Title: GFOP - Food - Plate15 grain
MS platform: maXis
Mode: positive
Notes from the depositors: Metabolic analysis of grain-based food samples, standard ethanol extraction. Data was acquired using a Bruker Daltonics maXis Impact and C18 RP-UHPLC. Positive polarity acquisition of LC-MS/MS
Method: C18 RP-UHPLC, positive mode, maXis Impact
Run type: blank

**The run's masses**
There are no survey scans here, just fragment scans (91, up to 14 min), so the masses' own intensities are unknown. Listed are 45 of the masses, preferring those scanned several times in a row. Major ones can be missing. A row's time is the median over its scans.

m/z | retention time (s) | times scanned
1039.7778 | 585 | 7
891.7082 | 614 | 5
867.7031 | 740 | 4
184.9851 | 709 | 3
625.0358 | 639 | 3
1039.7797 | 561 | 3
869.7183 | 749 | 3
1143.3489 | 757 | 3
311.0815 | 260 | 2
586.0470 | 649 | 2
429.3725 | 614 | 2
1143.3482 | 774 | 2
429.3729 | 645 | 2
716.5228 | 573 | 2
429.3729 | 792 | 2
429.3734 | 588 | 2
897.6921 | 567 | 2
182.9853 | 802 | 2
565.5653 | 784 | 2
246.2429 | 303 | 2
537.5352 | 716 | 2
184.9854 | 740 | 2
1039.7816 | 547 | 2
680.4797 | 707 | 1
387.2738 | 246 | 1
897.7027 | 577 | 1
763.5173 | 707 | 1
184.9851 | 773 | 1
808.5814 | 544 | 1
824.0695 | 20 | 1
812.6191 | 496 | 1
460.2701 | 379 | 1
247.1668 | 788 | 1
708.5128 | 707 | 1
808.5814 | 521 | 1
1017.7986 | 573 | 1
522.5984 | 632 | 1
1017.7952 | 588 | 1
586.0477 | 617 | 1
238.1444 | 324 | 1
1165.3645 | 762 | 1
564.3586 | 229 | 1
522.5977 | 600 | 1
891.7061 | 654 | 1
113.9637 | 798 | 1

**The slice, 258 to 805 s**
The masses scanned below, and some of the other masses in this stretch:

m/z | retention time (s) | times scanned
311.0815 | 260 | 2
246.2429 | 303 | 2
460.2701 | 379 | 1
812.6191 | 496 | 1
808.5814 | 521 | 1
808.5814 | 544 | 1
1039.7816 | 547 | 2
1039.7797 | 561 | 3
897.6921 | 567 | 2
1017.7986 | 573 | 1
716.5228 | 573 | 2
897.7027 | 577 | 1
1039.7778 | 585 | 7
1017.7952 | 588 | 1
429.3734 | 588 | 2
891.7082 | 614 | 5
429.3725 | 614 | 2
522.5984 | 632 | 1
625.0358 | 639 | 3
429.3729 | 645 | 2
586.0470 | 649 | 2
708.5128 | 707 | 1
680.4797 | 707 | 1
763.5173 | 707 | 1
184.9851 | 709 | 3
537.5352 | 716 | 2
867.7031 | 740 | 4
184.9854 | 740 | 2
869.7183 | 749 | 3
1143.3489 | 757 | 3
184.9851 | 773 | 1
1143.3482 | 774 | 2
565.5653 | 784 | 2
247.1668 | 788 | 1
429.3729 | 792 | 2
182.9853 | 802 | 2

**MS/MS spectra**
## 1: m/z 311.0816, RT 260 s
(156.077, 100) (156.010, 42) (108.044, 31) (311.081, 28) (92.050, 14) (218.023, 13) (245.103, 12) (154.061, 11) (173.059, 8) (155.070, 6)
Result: [M+H]+ of C12H14N4O4S, probably Sulfadimethoxine, COc1cc(NS(=O)(=O)c2ccc(N)cc2)nc(OC)n1. Confidence 0.79. Likely class: Benzene and substituted derivatives.
Candidates for C12H14N4O4S [M+H]+, with the chance of each: 79% Sulfadimethoxine, COc1cc(NS(=O)(=O)c2ccc(N)cc2)nc(OC)n1; 9% sulphamoprine, COc1cc(OC)nc(NS(=O)(=O)c2ccc(N)cc2)n1; 5% Sulfadoxine, COc1ncnc(NS(=O)(=O)c2ccc(N)cc2)c1OC; 7% something else
Assigned peaks: m/z 92.050 C6H6N+; m/z 108.044 C6H6NO+; m/z 154.061 C6H8N3O2+ (loss of C6H7NO2S); m/z 155.070 C8H11O3+ (loss of C4H4N4OS); m/z 156.010 C4H4N4OS+•; m/z 156.077 C6H10N3O2+ (loss of C6H5NO2S); m/z 218.023 C6H8N3O4S+ (loss of C6H7N); m/z 245.103 C12H13N4O2+ (loss of H2O2S); m/z 311.081 precursor

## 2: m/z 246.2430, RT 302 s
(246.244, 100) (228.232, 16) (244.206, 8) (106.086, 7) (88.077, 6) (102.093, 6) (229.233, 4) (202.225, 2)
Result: Ion formula C14H32NO2+; adduct and structure open. This scan alone may not settle the call.

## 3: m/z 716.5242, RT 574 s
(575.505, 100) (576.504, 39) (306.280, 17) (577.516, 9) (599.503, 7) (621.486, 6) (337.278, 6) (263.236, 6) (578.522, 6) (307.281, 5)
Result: Level 3: PE 34:2 | C39H74NO8P | [M+H]+. Sum composition; the individual chains are not resolved.
Assigned peaks: m/z 263.236 C18H31O+; m/z 306.280 C20H36NO+; m/z 575.505 C37H67O4+ (loss of C2H8NO4P); m/z 577.516 C37H69O4+ (loss of C2H6NO4P); m/z 621.486 C34H70O7P+ (loss of C5H5NO)

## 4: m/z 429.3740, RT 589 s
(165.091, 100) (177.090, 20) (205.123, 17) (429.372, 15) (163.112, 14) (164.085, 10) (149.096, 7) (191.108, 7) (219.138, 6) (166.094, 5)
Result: C29H49O2+; most likely C29H48O2 as [M+H]+. No structure assigned. Confidence 0.73. Likely class: Prenol lipids.
Assigned peaks: m/z 149.096 C10H13O+; m/z 163.112 C11H15O+; m/z 165.091 C10H13O2+; m/z 205.123 C13H17O2+; m/z 219.138 C14H19O2+; m/z 429.372 precursor

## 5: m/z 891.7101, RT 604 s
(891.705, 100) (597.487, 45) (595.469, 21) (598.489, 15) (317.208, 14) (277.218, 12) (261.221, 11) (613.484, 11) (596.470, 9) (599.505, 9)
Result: Tentative composition C55H96NaO7+.
Assigned peaks: m/z 261.221 C18H29O+; m/z 317.208 C18H30NaO3+; m/z 599.505 C39H67O4+; m/z 613.484 C39H65O5+; m/z 891.705 precursor

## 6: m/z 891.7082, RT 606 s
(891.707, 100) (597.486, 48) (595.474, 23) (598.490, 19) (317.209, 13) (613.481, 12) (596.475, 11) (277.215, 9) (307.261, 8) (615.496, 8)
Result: Tentative composition C55H96NaO7+.
Assigned peaks: m/z 307.261 C18H36NaO2+; m/z 595.474 C39H63O4+; m/z 891.707 precursor

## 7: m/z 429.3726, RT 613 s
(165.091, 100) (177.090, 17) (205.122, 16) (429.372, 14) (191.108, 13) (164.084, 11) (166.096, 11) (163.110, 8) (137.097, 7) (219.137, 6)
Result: Ion formula C29H49O2+; adduct and structure open. This scan alone may not settle the call. Confidence 0.94.
Assigned peaks: m/z 164.084 C10H12O2+•; m/z 165.091 C10H13O2+; m/z 177.090 C11H13O2+; m/z 205.122 C13H17O2+; m/z 219.137 C14H19O2+; m/z 429.372 precursor

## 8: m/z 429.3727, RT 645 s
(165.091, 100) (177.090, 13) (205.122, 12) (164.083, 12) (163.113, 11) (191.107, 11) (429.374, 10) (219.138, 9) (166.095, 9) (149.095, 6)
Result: C29H49O2+; most likely C29H48O2 as [M+H]+. No structure assigned. Confidence 0.74. Likely class: Prenol lipids.
Assigned peaks: m/z 149.095 C10H13O+; m/z 163.113 C11H15O+; m/z 164.083 C10H12O2+•; m/z 165.091 C10H13O2+; m/z 177.090 C11H13O2+; m/z 191.107 C12H15O2+; m/z 205.122 C13H17O2+; m/z 219.138 C14H19O2+; m/z 429.374 precursor

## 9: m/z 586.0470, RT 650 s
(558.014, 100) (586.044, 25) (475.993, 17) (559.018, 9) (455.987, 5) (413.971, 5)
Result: The ion is best explained as C24H16BrF3N7O3+.
Assigned peaks: m/z 558.014 C22H12BrF3N7O3+ (loss of C2H4); m/z 586.044 precursor

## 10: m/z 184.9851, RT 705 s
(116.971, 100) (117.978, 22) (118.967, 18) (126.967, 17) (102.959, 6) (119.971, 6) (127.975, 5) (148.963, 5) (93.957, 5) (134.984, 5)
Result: Reads as inorganic or metal-containing ion. Confidence 0.80.

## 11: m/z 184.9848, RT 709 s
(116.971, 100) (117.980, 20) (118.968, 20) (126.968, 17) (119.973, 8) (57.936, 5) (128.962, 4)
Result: Reads as inorganic or metal-containing ion. Confidence 0.80.

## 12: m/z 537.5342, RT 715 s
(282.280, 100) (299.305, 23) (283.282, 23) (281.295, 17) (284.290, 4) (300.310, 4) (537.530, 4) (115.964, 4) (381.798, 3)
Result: [M+H]+ of C34H68N2O2; a weak lead is N-[2-(hexadecanoylamino)ethyl]hexadecanamide, CCCCCCCCCCCCCCCC(=O)NCCNC(=O)CCCCCCCCCCCCCCC or something close to it. Confidence 0.53. Likely class: Fatty Acyls.
Assigned peaks: m/z 281.295 C18H37N2+; m/z 282.280 C18H36NO+; m/z 299.305 C18H39N2O+; m/z 537.530 precursor

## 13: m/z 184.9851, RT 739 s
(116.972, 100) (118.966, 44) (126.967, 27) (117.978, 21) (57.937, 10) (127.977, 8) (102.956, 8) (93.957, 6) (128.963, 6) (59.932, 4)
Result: Reads as inorganic or metal-containing ion. Confidence 0.80.

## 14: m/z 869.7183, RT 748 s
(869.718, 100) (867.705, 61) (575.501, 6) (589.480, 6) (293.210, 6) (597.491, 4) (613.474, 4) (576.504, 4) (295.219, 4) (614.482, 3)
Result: Tentative composition C53H98NaO7+.

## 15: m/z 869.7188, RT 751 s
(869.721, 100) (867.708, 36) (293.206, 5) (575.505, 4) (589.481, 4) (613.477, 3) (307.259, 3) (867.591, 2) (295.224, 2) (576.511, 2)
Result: Tentative composition C53H98NaO7+.

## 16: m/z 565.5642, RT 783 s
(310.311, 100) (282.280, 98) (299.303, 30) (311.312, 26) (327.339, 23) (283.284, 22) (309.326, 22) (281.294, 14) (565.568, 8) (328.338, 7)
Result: C36H73N2O2+; most likely C36H72N2O2 as [M+H]+. No structure assigned. Confidence 0.99. Likely class: Fatty Acyls.
Candidates for C36H72N2O2 [M+H]+, with the chance of each: 56% N-[2-(hexadecanoylamino)ethyl]octadecanamide, CCCCCCCCCCCCCCCCCC(=O)NCCNC(=O)CCCCCCCCCCCCCCC; 44% something else
Assigned peaks: m/z 281.294 C18H37N2+; m/z 282.280 C18H36NO+; m/z 309.326 C20H41N2+; m/z 310.311 C20H40NO+; m/z 565.568 precursor

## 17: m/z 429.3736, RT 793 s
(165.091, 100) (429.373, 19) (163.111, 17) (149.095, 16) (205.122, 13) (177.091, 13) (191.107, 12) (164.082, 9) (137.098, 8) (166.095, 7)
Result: Ion formula C29H49O2+; adduct and structure open. Confidence 0.98. Likely class: Prenol lipids.
Candidates for C29H48O2 [M+H]+, with the chance of each: 26% Cc1c(C)c2c(c(C)c1O)CCC(C)(C=CCC(C)CCCC(C)CCCC(C)C)O2; 74% something else
Assigned peaks: m/z 163.111 C11H15O+; m/z 165.091 C10H13O2+; m/z 177.091 C11H13O2+; m/z 191.107 C12H15O2+; m/z 205.122 C13H17O2+; m/z 429.373 precursor

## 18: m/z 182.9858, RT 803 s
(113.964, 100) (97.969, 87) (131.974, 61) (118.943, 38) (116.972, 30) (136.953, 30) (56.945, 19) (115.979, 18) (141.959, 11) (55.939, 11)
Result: Reads as inorganic or metal-containing ion. Confidence 0.80.

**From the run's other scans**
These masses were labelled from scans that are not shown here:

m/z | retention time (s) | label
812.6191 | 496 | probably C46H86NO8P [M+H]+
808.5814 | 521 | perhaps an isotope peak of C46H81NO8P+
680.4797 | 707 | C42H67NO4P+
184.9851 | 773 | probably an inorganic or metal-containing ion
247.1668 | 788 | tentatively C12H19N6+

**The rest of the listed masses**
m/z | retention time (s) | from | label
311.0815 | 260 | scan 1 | likely Sulfadimethoxine, C12H14N4O4S [M+H]+, often an added standard
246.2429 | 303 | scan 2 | probably C14H32NO2+
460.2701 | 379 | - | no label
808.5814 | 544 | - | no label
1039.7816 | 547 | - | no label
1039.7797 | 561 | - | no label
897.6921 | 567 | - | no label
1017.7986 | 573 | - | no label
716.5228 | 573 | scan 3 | PE 34:2, C39H74NO8P [M+H]+
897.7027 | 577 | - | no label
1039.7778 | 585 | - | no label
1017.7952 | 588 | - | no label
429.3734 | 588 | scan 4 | probably C29H48O2 [M+H]+
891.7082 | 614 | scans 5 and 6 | tentatively C55H96NaO7+
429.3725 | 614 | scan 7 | probably C29H49O2+
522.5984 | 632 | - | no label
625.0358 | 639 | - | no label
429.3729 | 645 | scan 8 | probably C29H48O2 [M+H]+
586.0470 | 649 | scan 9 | C24H16BrF3N7O3+
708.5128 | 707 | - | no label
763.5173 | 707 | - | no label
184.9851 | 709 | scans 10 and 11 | probably an inorganic or metal-containing ion
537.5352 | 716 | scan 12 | tentatively N-[2-(hexadecanoylamino)ethyl]hexadecanamide or an isomer, C34H68N2O2 [M+H]+, usually a lab contaminant
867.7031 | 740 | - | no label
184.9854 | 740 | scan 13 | probably an inorganic or metal-containing ion
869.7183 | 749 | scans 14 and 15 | tentatively C53H98NaO7+
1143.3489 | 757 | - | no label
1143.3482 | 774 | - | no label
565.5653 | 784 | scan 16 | probably C36H72N2O2 [M+H]+
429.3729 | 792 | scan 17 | C29H49O2+
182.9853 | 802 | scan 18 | probably an inorganic or metal-containing ion